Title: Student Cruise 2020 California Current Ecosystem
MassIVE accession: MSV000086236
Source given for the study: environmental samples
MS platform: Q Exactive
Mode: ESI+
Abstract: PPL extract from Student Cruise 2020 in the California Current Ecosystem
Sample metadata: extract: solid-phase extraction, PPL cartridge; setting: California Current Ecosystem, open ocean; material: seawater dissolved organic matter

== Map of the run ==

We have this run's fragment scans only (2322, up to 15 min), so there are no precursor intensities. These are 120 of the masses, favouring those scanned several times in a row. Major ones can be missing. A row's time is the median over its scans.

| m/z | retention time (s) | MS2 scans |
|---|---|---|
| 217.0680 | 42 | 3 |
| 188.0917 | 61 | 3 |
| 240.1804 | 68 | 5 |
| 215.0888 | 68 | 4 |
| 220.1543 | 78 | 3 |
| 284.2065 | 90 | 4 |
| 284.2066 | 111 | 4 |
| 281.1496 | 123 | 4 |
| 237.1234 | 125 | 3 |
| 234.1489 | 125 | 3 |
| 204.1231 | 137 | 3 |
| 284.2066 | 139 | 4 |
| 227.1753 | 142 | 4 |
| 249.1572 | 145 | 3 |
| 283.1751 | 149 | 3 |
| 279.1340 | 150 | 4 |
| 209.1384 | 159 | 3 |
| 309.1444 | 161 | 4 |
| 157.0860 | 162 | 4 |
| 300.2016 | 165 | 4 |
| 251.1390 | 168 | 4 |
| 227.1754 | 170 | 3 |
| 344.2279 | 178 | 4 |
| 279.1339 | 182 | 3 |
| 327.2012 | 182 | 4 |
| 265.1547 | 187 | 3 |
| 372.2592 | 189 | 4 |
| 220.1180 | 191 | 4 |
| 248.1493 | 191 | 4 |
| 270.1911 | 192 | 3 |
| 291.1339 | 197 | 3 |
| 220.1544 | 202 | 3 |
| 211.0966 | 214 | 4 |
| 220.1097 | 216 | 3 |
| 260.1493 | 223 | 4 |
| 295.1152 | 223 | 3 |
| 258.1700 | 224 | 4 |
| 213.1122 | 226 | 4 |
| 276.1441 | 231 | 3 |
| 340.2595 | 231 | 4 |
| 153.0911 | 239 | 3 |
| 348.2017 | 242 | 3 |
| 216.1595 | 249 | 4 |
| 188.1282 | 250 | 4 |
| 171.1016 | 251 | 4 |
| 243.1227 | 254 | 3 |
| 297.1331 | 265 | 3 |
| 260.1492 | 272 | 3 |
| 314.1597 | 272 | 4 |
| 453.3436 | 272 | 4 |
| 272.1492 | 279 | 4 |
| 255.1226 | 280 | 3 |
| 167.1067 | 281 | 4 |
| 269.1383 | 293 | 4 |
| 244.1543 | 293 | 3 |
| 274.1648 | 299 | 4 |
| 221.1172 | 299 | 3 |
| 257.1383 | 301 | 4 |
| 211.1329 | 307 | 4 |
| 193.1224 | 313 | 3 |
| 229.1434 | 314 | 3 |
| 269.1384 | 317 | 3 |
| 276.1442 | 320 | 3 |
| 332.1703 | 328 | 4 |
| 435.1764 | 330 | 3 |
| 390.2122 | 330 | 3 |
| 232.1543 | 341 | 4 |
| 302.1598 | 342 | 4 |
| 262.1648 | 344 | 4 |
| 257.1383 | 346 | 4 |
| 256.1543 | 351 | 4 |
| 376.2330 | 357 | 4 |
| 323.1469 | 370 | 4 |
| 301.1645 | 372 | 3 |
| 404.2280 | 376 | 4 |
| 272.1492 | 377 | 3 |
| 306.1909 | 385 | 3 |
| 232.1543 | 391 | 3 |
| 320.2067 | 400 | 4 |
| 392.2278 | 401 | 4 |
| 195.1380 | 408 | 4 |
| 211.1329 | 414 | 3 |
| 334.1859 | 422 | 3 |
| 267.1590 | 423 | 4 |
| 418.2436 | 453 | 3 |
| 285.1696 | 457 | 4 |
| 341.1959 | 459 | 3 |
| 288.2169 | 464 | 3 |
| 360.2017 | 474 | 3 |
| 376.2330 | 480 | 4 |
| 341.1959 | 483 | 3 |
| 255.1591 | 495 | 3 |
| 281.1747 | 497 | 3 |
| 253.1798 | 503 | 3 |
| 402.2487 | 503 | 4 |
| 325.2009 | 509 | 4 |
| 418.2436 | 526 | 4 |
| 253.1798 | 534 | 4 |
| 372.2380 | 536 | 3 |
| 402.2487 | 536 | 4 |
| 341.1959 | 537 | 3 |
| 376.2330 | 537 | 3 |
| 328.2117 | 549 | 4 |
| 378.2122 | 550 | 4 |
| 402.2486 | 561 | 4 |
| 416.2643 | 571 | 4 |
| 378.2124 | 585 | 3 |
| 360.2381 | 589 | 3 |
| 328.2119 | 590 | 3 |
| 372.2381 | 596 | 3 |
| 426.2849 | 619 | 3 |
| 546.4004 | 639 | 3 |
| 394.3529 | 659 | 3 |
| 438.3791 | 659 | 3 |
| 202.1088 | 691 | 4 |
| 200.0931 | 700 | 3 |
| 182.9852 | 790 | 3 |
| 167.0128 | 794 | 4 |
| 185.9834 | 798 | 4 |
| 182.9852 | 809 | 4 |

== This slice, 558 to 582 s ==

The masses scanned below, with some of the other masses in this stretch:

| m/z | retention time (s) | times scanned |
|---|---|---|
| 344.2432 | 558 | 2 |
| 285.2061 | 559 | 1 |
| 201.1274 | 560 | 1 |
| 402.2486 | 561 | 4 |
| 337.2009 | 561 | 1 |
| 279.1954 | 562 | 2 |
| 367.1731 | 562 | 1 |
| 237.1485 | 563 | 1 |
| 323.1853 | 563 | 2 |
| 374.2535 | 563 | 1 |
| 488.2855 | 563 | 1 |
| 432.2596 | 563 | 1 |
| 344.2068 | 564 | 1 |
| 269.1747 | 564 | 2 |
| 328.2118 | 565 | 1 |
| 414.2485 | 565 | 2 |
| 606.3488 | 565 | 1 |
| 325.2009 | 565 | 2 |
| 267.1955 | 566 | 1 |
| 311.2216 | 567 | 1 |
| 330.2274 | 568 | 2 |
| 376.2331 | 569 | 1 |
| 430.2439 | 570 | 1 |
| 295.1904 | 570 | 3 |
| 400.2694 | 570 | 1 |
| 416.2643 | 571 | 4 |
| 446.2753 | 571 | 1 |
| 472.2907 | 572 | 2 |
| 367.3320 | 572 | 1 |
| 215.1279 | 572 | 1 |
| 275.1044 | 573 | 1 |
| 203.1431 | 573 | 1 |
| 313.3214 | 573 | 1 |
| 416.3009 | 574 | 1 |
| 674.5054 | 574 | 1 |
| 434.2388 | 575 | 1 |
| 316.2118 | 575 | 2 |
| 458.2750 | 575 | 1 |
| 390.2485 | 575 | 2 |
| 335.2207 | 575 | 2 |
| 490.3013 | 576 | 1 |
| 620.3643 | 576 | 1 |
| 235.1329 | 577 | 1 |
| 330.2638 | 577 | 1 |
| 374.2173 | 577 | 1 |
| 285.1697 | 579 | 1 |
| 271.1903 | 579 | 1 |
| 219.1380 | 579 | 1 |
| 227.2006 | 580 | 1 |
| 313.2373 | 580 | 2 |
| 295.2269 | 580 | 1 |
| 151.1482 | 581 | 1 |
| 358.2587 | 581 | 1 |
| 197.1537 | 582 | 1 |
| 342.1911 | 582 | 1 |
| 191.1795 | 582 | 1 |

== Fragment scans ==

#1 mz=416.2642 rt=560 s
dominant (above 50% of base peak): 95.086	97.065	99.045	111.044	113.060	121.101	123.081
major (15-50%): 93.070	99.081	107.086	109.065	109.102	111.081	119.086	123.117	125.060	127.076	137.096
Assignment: C21H38NO7+; most likely C21H34O7 as [M+NH4]+. No structure assigned.
Peak assignments:
- m/z 93.070 C7H9+
- m/z 95.086 C7H11+
- m/z 97.065 C6H9O+
- m/z 99.045 C5H7O2+
- m/z 99.081 C6H11O+
- m/z 107.086 C8H11+
- m/z 109.065 C7H9O+
- m/z 109.102 C8H13+
- m/z 111.044 C6H7O2+
- m/z 111.081 C7H11O+
- m/z 113.060 C6H9O2+
- m/z 119.086 C9H11+
- m/z 123.117 C9H15+
- m/z 125.060 C7H9O2+
- m/z 127.076 C7H11O2+

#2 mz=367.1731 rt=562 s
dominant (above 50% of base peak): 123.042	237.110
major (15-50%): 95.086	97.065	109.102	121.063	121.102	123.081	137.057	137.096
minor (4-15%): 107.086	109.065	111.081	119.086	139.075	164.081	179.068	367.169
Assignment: C17H28NaO7+; most likely C17H28O7 as [M+Na]+. No structure assigned.
Peak assignments:
- m/z 95.086 C7H11+
- m/z 97.065 C6H9O+
- m/z 107.086 C8H11+
- m/z 109.065 C7H9O+
- m/z 109.102 C8H13+
- m/z 111.081 C7H11O+
- m/z 119.086 C9H11+
- m/z 121.063 C6H10NaO+
- m/z 123.042 C5H8NaO2+
- m/z 137.057 C6H10NaO2+
- m/z 139.075 C8H11O2+
- m/z 179.068 C8H12NaO3+ loss of C9H16O4
- m/z 237.110 C11H18NaO4+ loss of C6H10O3

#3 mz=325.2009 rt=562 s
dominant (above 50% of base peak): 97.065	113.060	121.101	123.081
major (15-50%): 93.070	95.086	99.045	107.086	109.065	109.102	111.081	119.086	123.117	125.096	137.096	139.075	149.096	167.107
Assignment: Ion formula probably C18H29O5+.
Peak assignments:
- m/z 93.070 C7H9+
- m/z 95.086 C7H11+
- m/z 97.065 C6H9O+
- m/z 99.045 C5H7O2+
- m/z 107.086 C8H11+
- m/z 109.065 C7H9O+
- m/z 109.102 C8H13+
- m/z 111.081 C7H11O+
- m/z 113.060 C6H9O2+
- m/z 119.086 C9H11+
- m/z 123.117 C9H15+
- m/z 125.096 C8H13O+
- m/z 139.075 C8H11O2+ loss of C10H18O3
- m/z 149.096 C10H13O+ loss of C8H16O4
- m/z 167.107 C10H15O2+ loss of C8H14O3

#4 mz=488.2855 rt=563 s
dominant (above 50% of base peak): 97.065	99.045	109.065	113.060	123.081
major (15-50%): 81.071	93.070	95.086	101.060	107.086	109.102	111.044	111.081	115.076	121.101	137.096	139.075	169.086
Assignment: C24H42NO9+; most likely C24H38O9 as [M+NH4]+. No structure assigned.
Peak assignments:
- m/z 81.071 C6H9+
- m/z 93.070 C7H9+
- m/z 95.086 C7H11+
- m/z 97.065 C6H9O+
- m/z 99.045 C5H7O2+
- m/z 101.060 C5H9O2+
- m/z 107.086 C8H11+
- m/z 109.065 C7H9O+
- m/z 109.102 C8H13+
- m/z 111.044 C6H7O2+
- m/z 111.081 C7H11O+
- m/z 113.060 C6H9O2+
- m/z 115.076 C6H11O2+
- m/z 139.075 C8H11O2+
- m/z 169.086 C9H13O3+

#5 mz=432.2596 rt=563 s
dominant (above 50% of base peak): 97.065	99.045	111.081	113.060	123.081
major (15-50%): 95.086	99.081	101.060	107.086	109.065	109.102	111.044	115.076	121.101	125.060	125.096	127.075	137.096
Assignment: C21H38NO8+; most likely C21H34O8 as [M+NH4]+. No structure assigned.
Peak assignments:
- m/z 95.086 C7H11+
- m/z 97.065 C6H9O+
- m/z 99.045 C5H7O2+
- m/z 99.081 C6H11O+
- m/z 101.060 C5H9O2+
- m/z 107.086 C8H11+
- m/z 109.065 C7H9O+
- m/z 109.102 C8H13+
- m/z 111.044 C6H7O2+
- m/z 111.081 C7H11O+
- m/z 113.060 C6H9O2+
- m/z 115.076 C6H11O2+
- m/z 125.060 C7H9O2+
- m/z 125.096 C8H13O+
- m/z 127.075 C7H11O2+

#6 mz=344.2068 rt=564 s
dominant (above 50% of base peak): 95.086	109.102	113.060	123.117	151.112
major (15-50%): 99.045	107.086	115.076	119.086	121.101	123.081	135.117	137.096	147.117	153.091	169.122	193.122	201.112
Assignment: C17H30NO6+; most likely C17H26O6 as [M+NH4]+. No structure assigned.
Peak assignments:
- m/z 95.086 C7H11+
- m/z 99.045 C5H7O2+
- m/z 107.086 C8H11+
- m/z 109.102 C8H13+
- m/z 113.060 C6H9O2+
- m/z 115.076 C6H11O2+
- m/z 119.086 C9H11+
- m/z 123.117 C9H15+
- m/z 135.117 C10H15+
- m/z 147.117 C11H15+ loss of C6H15NO6
- m/z 151.112 C10H15O+ loss of C7H15NO5
- m/z 153.091 C9H13O2+ loss of C8H17NO4
- m/z 169.122 C10H17O2+ loss of C7H13NO4
- m/z 193.122 C12H17O2+ loss of C5H13NO4
- m/z 201.112 C10H17O4+ loss of C7H13NO2

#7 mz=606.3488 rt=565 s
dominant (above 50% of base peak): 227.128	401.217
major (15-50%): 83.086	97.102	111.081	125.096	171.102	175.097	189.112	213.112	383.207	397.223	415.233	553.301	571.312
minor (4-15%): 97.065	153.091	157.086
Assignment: Ion formula probably C29H52NO12+.
Peak assignments:
- m/z 83.086 C6H11+
- m/z 97.065 C6H9O+
- m/z 97.102 C7H13+
- m/z 111.081 C7H11O+
- m/z 125.096 C8H13O+
- m/z 153.091 C9H13O2+
- m/z 157.086 C8H13O3+
- m/z 171.102 C9H15O3+
- m/z 175.097 C8H15O4+
- m/z 189.112 C9H17O4+
- m/z 213.112 C11H17O4+
- m/z 227.128 C12H19O4+
- m/z 383.207 C20H31O7+
- m/z 397.223 C21H33O7+
- m/z 571.312 C29H47O11+ loss of H2O + NH3

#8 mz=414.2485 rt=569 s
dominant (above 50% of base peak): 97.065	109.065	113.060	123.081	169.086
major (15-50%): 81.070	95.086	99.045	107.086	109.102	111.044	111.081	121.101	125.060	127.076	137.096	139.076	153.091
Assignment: Ion formula probably C21H36NO7+.
Peak assignments:
- m/z 81.070 C6H9+
- m/z 95.086 C7H11+
- m/z 97.065 C6H9O+
- m/z 99.045 C5H7O2+
- m/z 107.086 C8H11+
- m/z 109.065 C7H9O+
- m/z 109.102 C8H13+
- m/z 111.044 C6H7O2+
- m/z 111.081 C7H11O+
- m/z 113.060 C6H9O2+
- m/z 125.060 C7H9O2+
- m/z 127.076 C7H11O2+
- m/z 139.076 C8H11O2+
- m/z 153.091 C9H13O2+
- m/z 169.086 C9H13O3+

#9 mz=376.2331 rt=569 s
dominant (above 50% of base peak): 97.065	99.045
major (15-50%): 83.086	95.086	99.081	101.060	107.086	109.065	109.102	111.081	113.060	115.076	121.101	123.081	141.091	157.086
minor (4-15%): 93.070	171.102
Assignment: C18H34NO7+; most likely C18H30O7 as [M+NH4]+. No structure assigned.
Peak assignments:
- m/z 83.086 C6H11+
- m/z 93.070 C7H9+
- m/z 95.086 C7H11+
- m/z 97.065 C6H9O+
- m/z 99.045 C5H7O2+
- m/z 99.081 C6H11O+
- m/z 101.060 C5H9O2+
- m/z 107.086 C8H11+
- m/z 109.065 C7H9O+
- m/z 109.102 C8H13+
- m/z 111.081 C7H11O+
- m/z 113.060 C6H9O2+
- m/z 115.076 C6H11O2+
- m/z 141.091 C8H13O2+
- m/z 157.086 C8H13O3+
- m/z 171.102 C9H15O3+

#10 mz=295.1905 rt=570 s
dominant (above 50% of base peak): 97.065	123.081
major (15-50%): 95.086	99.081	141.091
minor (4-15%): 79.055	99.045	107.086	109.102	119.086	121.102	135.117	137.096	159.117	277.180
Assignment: Composition C17H27O4+; not identified further.
Peak assignments:
- m/z 79.055 C6H7+
- m/z 95.086 C7H11+
- m/z 97.065 C6H9O+ loss of C11H18O3
- m/z 99.045 C5H7O2+ loss of C12H20O2
- m/z 99.081 C6H11O+ loss of C11H16O3
- m/z 107.086 C8H11+ loss of C9H16O4
- m/z 109.102 C8H13+ loss of C9H14O4
- m/z 119.086 C9H11+ loss of C8H16O4
- m/z 135.117 C10H15+ loss of C7H12O4
- m/z 141.091 C8H13O2+ loss of C9H14O2
- m/z 159.117 C12H15+ loss of C5H12O4
- m/z 277.180 C17H25O3+ loss of H2O

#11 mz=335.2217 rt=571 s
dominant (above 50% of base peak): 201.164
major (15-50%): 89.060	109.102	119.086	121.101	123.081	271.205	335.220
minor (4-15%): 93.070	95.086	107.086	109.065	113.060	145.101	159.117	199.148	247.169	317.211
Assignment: C20H31O4+; most likely C20H30O4 as [M+H]+. No structure assigned.
Peak assignments:
- m/z 93.070 C7H9+
- m/z 95.086 C7H11+
- m/z 107.086 C8H11+
- m/z 109.065 C7H9O+
- m/z 109.102 C8H13+
- m/z 113.060 C6H9O2+
- m/z 119.086 C9H11+
- m/z 145.101 C11H13+ loss of C9H18O4
- m/z 159.117 C12H15+ loss of C8H16O4
- m/z 199.148 C15H19+ loss of C5H12O4
- m/z 201.164 C15H21+ loss of C5H10O4
- m/z 247.169 C16H23O2+ loss of C4H8O2
- m/z 335.220 C20H31O4+ precursor
Chance of each structure for C20H30O4 [M+H]+:
- 0.08 CC(C)C1(O)C=C2C(=O)CC3C(C)(C(=O)O)CCCC3(C)C2CC1
- 0.04 CC1(C(=O)O)CCCC2(C)C3CC4OC(C)(C)C4(O)C=C3CCC12
- 0.88 none of these

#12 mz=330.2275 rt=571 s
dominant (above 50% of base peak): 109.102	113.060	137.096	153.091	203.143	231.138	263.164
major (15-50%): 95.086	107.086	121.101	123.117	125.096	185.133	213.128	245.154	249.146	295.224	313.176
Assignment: Composition C17H32NO5+; not identified further.
Peak assignments:
- m/z 95.086 C7H11+
- m/z 107.086 C8H11+
- m/z 109.102 C8H13+
- m/z 113.060 C6H9O2+
- m/z 123.117 C9H15+
- m/z 125.096 C8H13O+
- m/z 153.091 C9H13O2+ loss of C8H19NO3
- m/z 185.133 C14H17+
- m/z 203.143 C14H19O+
- m/z 213.128 C15H17O+
- m/z 231.138 C15H19O2+
- m/z 245.154 C16H21O2+

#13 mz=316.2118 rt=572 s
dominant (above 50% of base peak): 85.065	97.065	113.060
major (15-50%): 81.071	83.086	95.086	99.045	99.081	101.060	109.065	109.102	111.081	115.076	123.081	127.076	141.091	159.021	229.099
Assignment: Composition C16H30NO5+; not identified further.
Peak assignments:
- m/z 81.071 C6H9+
- m/z 83.086 C6H11+
- m/z 85.065 C5H9O+
- m/z 95.086 C7H11+
- m/z 97.065 C6H9O+
- m/z 99.045 C5H7O2+
- m/z 99.081 C6H11O+
- m/z 101.060 C5H9O2+
- m/z 109.065 C7H9O+
- m/z 109.102 C8H13+
- m/z 111.081 C7H11O+
- m/z 113.060 C6H9O2+
- m/z 115.076 C6H11O2+
- m/z 127.076 C7H11O2+ loss of C9H19NO3
- m/z 141.091 C8H13O2+ loss of C8H17NO3

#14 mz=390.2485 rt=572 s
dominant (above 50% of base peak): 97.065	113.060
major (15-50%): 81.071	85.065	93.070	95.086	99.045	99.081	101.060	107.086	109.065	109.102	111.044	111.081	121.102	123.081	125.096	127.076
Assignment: C19H36NO7+; most likely C19H32O7 as [M+NH4]+. No structure assigned.
Peak assignments:
- m/z 81.071 C6H9+
- m/z 85.065 C5H9O+
- m/z 93.070 C7H9+
- m/z 95.086 C7H11+
- m/z 97.065 C6H9O+
- m/z 99.045 C5H7O2+
- m/z 99.081 C6H11O+
- m/z 101.060 C5H9O2+
- m/z 107.086 C8H11+
- m/z 109.065 C7H9O+
- m/z 109.102 C8H13+
- m/z 111.044 C6H7O2+
- m/z 111.081 C7H11O+
- m/z 113.060 C6H9O2+
- m/z 125.096 C8H13O+
- m/z 127.076 C7H11O2+

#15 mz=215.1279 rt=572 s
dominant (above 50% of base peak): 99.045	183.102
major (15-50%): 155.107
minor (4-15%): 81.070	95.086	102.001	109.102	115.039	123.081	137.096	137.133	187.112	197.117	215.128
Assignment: C11H19O4+; most likely C11H18O4 as [M+H]+. No structure assigned. Likely class: Keto acids and derivatives.
Peak assignments:
- m/z 81.070 C6H9+ loss of C5H10O4
- m/z 95.086 C7H11+ loss of C4H8O4
- m/z 99.045 C5H7O2+ loss of C6H12O2
- m/z 109.102 C8H13+ loss of C3H6O4
- m/z 115.039 C5H7O3+ loss of C6H12O
- m/z 137.133 C10H17+ loss of CH2O4
- m/z 155.107 C9H15O2+ loss of C2H4O2
- m/z 183.102 C10H15O3+ loss of CH4O
- m/z 197.117 C11H17O3+ loss of H2O
- m/z 215.128 C11H19O4+ precursor
Chance of each structure for C11H18O4 [M+H]+:
- 0.18 methyl 4,6-dioxodecanoate, CCCCC(=O)CC(=O)CCC(=O)OC
- 0.03 methyl 6,9-dioxodecanoate, COC(=O)CCCCC(=O)CCC(C)=O
- 0.79 none of these

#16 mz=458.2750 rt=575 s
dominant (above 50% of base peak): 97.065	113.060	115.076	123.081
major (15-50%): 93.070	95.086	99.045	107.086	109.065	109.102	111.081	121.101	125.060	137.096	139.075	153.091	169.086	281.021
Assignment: C23H40NO8+; most likely C23H36O8 as [M+NH4]+. No structure assigned.
Peak assignments:
- m/z 93.070 C7H9+
- m/z 95.086 C7H11+
- m/z 97.065 C6H9O+
- m/z 99.045 C5H7O2+
- m/z 107.086 C8H11+
- m/z 109.065 C7H9O+
- m/z 109.102 C8H13+
- m/z 111.081 C7H11O+
- m/z 113.060 C6H9O2+
- m/z 115.076 C6H11O2+
- m/z 125.060 C7H9O2+
- m/z 139.075 C8H11O2+
- m/z 153.091 C9H13O2+
- m/z 169.086 C9H13O3+

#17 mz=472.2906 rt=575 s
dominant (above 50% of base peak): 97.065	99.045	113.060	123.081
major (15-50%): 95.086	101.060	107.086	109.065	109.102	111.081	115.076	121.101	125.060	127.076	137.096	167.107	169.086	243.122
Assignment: C24H42NO8+; most likely C24H38O8 as [M+NH4]+. No structure assigned.
Peak assignments:
- m/z 95.086 C7H11+
- m/z 97.065 C6H9O+
- m/z 99.045 C5H7O2+
- m/z 101.060 C5H9O2+
- m/z 107.086 C8H11+
- m/z 109.065 C7H9O+
- m/z 109.102 C8H13+
- m/z 111.081 C7H11O+
- m/z 113.060 C6H9O2+
- m/z 115.076 C6H11O2+
- m/z 125.060 C7H9O2+
- m/z 127.076 C7H11O2+
- m/z 167.107 C10H15O2+
- m/z 169.086 C9H13O3+

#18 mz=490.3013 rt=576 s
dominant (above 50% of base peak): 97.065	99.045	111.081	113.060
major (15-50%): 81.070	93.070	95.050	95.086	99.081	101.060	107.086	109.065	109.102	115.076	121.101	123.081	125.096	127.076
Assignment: Ion formula probably C24H44NO9+.
Peak assignments:
- m/z 81.070 C6H9+
- m/z 93.070 C7H9+
- m/z 95.050 C6H7O+
- m/z 95.086 C7H11+
- m/z 97.065 C6H9O+
- m/z 99.045 C5H7O2+
- m/z 99.081 C6H11O+
- m/z 101.060 C5H9O2+
- m/z 107.086 C8H11+
- m/z 109.065 C7H9O+
- m/z 109.102 C8H13+
- m/z 111.081 C7H11O+
- m/z 113.060 C6H9O2+
- m/z 115.076 C6H11O2+
- m/z 125.096 C8H13O+
- m/z 127.076 C7H11O2+

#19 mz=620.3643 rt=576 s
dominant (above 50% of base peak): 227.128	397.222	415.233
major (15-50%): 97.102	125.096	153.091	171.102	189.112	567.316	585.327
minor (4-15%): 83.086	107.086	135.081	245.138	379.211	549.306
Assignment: Ion formula probably C30H54NO12+.
Peak assignments:
- m/z 83.086 C6H11+
- m/z 97.102 C7H13+
- m/z 107.086 C8H11+
- m/z 125.096 C8H13O+
- m/z 135.081 C9H11O+
- m/z 153.091 C9H13O2+
- m/z 171.102 C9H15O3+
- m/z 189.112 C9H17O4+
- m/z 227.128 C12H19O4+
- m/z 245.138 C12H21O5+
- m/z 549.306 C30H45O9+
- m/z 585.327 C30H49O11+ loss of H2O + NH3

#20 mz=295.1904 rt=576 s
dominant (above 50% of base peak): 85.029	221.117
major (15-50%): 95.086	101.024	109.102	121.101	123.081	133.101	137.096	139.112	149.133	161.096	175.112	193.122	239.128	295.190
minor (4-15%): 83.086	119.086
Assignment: Composition C17H27O4+; not identified further.
Peak assignments:
- m/z 83.086 C6H11+
- m/z 85.029 C4H5O2+
- m/z 95.086 C7H11+
- m/z 101.024 C4H5O3+ loss of C13H22O
- m/z 109.102 C8H13+ loss of C9H14O4
- m/z 119.086 C9H11+ loss of C8H16O4
- m/z 133.101 C10H13+ loss of C7H14O4
- m/z 139.112 C9H15O+ loss of C8H12O3
- m/z 149.133 C11H17+ loss of C6H10O4
- m/z 161.096 C11H13O+ loss of C6H14O3
- m/z 175.112 C12H15O+ loss of C5H12O3
- m/z 193.122 C12H17O2+ loss of C5H10O2
- m/z 221.117 C13H17O3+ loss of C4H10O
- m/z 239.128 C13H19O4+ loss of C4H8
- m/z 295.190 C17H27O4+ precursor

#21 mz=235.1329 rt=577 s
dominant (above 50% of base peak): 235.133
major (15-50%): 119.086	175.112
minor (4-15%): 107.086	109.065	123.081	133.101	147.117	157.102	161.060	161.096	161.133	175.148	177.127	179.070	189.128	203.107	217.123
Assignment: Composition C14H19O3+; not identified further.
Peak assignments:
- m/z 107.086 C8H11+ loss of C6H8O3
- m/z 109.065 C7H9O+ loss of C7H10O2
- m/z 119.086 C9H11+ loss of C5H8O3
- m/z 133.101 C10H13+ loss of C4H6O3
- m/z 147.117 C11H15+ loss of C3H4O3
- m/z 157.102 C12H13+ loss of C2H6O3
- m/z 161.060 C10H9O2+ loss of C4H10O
- m/z 161.096 C11H13O+ loss of C3H6O2
- m/z 161.133 C12H17+ loss of C2H2O3
- m/z 175.112 C12H15O+ loss of C2H4O2
- m/z 177.127 C12H17O+ loss of C2H2O2
- m/z 179.070 C10H11O3+ loss of C4H8
- m/z 189.128 C13H17O+ loss of CH2O2
- m/z 203.107 C13H15O2+ loss of CH4O
- m/z 217.123 C14H17O2+ loss of H2O
- m/z 235.133 C14H19O3+ precursor

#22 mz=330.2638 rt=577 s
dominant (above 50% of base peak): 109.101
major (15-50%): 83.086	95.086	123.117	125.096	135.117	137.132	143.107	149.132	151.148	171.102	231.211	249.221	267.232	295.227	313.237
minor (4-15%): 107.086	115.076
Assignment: C18H36NO4+; most likely C18H32O4 as [M+NH4]+. No structure assigned.
Peak assignments:
- m/z 83.086 C6H11+
- m/z 95.086 C7H11+
- m/z 107.086 C8H11+
- m/z 109.101 C8H13+
- m/z 115.076 C6H11O2+
- m/z 123.117 C9H15+
- m/z 125.096 C8H13O+
- m/z 135.117 C10H15+
- m/z 137.132 C10H17+ loss of C8H19NO4
- m/z 143.107 C8H15O2+ loss of C10H21NO2
- m/z 149.132 C11H17+
- m/z 151.148 C11H19+ loss of C7H17NO4
- m/z 171.102 C9H15O3+ loss of C9H21NO
- m/z 231.211 C17H27+

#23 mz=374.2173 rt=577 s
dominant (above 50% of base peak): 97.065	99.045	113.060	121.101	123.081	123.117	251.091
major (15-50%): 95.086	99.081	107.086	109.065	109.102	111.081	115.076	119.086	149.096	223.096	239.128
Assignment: C18H32NO7+; most likely C18H28O7 as [M+NH4]+. No structure assigned. A better scan would help confirm this.
Peak assignments:
- m/z 95.086 C7H11+
- m/z 97.065 C6H9O+
- m/z 99.045 C5H7O2+
- m/z 99.081 C6H11O+
- m/z 107.086 C8H11+
- m/z 109.065 C7H9O+
- m/z 109.102 C8H13+
- m/z 111.081 C7H11O+
- m/z 113.060 C6H9O2+
- m/z 115.076 C6H11O2+
- m/z 119.086 C9H11+
- m/z 123.117 C9H15+
- m/z 149.096 C10H13O+
- m/z 239.128 C13H19O4+ loss of C5H13NO3

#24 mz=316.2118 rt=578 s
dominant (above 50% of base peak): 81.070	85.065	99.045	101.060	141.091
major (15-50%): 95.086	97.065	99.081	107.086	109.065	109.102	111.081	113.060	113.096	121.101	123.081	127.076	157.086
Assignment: Composition C16H30NO5+; not identified further.
Peak assignments:
- m/z 81.070 C6H9+
- m/z 85.065 C5H9O+
- m/z 95.086 C7H11+
- m/z 97.065 C6H9O+
- m/z 99.045 C5H7O2+
- m/z 99.081 C6H11O+
- m/z 101.060 C5H9O2+
- m/z 107.086 C8H11+
- m/z 109.065 C7H9O+
- m/z 109.102 C8H13+
- m/z 111.081 C7H11O+
- m/z 113.060 C6H9O2+
- m/z 113.096 C7H13O+
- m/z 127.076 C7H11O2+ loss of C9H19NO3
- m/z 141.091 C8H13O2+ loss of C8H17NO3
- m/z 157.086 C8H13O3+ loss of C8H17NO2

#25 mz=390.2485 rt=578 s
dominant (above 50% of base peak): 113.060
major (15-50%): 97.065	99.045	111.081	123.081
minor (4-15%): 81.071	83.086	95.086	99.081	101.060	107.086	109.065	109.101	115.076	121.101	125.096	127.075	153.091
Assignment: C19H36NO7+; most likely C19H32O7 as [M+NH4]+. No structure assigned.
Peak assignments:
- m/z 81.071 C6H9+
- m/z 83.086 C6H11+
- m/z 95.086 C7H11+
- m/z 97.065 C6H9O+
- m/z 99.045 C5H7O2+
- m/z 99.081 C6H11O+
- m/z 101.060 C5H9O2+
- m/z 107.086 C8H11+
- m/z 109.065 C7H9O+
- m/z 109.101 C8H13+
- m/z 111.081 C7H11O+
- m/z 113.060 C6H9O2+
- m/z 115.076 C6H11O2+
- m/z 125.096 C8H13O+
- m/z 127.075 C7H11O2+
- m/z 153.091 C9H13O2+

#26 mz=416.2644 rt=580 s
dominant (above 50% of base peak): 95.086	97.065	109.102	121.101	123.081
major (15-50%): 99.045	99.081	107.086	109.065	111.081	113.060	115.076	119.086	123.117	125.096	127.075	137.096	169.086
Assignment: C21H38NO7+; most likely C21H34O7 as [M+NH4]+. No structure assigned.
Peak assignments:
- m/z 95.086 C7H11+
- m/z 97.065 C6H9O+
- m/z 99.045 C5H7O2+
- m/z 99.081 C6H11O+
- m/z 107.086 C8H11+
- m/z 109.065 C7H9O+
- m/z 109.102 C8H13+
- m/z 111.081 C7H11O+
- m/z 113.060 C6H9O2+
- m/z 115.076 C6H11O2+
- m/z 119.086 C9H11+
- m/z 123.117 C9H15+
- m/z 125.096 C8H13O+
- m/z 127.075 C7H11O2+
- m/z 169.086 C9H13O3+

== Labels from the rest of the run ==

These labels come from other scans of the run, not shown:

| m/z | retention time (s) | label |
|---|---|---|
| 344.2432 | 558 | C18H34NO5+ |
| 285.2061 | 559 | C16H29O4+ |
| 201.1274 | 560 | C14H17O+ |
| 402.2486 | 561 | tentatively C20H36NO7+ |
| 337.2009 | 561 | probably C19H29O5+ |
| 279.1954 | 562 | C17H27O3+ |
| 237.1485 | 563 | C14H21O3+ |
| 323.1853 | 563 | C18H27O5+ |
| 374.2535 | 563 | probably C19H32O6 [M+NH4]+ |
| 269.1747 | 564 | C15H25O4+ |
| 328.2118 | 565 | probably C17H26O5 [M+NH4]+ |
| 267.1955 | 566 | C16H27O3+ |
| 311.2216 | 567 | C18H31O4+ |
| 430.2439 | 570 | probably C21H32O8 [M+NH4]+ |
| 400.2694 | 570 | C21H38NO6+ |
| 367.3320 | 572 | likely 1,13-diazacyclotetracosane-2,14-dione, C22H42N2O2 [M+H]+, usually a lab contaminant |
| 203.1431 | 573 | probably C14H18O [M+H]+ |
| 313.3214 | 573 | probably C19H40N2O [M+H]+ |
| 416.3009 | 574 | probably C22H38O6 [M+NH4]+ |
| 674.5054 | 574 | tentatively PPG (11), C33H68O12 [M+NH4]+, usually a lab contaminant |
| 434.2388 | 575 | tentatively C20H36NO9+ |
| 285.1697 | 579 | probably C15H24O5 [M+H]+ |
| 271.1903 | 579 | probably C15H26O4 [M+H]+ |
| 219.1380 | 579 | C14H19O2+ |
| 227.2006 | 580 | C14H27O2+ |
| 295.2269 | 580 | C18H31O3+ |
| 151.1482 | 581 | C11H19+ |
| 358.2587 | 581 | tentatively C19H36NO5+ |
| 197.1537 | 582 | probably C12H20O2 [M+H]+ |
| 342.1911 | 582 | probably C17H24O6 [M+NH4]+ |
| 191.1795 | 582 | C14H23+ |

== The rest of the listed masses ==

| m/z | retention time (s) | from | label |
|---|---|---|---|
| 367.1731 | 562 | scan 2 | probably C17H28O7 [M+Na]+ |
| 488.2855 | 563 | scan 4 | probably C24H38O9 [M+NH4]+ |
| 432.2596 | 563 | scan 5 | probably C21H34O8 [M+NH4]+ |
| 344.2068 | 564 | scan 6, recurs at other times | probably C17H26O6 [M+NH4]+ (perhaps background, or a peak's tail) |
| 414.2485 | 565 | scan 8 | tentatively C21H36NO7+ |
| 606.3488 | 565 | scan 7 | tentatively C29H52NO12+ |
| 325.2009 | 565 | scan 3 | tentatively C18H29O5+ |
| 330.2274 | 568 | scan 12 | C17H32NO5+ |
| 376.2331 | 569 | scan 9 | probably C18H30O7 [M+NH4]+ |
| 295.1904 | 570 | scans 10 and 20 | C17H27O4+ |
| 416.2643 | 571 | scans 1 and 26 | probably C21H34O7 [M+NH4]+ |
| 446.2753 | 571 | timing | probably [2M+NH4]+ of the molecule that gives 215.1279 (C11H18O4) |
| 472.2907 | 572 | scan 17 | probably C24H38O8 [M+NH4]+ |
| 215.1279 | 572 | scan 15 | probably C11H18O4 [M+H]+ |
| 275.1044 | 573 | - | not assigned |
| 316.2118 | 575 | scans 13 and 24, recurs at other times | C16H30NO5+ (perhaps background, or a peak's tail) |
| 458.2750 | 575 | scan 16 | probably C23H36O8 [M+NH4]+ |
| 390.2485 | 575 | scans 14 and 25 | probably C19H32O7 [M+NH4]+ |
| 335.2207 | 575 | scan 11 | probably C20H30O4 [M+H]+ |
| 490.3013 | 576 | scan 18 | tentatively C24H44NO9+ |
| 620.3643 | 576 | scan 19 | tentatively C30H54NO12+ |
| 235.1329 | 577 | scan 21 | C14H19O3+ |
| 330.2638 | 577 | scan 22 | probably C18H32O4 [M+NH4]+ |
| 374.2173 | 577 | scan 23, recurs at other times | probably C18H28O7 [M+NH4]+ (perhaps background, or a peak's tail) |
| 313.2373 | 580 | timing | probably [M+H]+ of the molecule that gives 330.2638 (C18H32O4) |

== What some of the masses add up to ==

- At 572 s, 2 masses probably come from one molecule, C11H18O4: 215.1279 [M+H]+ and 446.2753 [2M+NH4]+.
- At 577 s, 2 masses probably come from one molecule, C18H32O4: 330.2638 [M+NH4]+ and 313.2373 [M+H]+.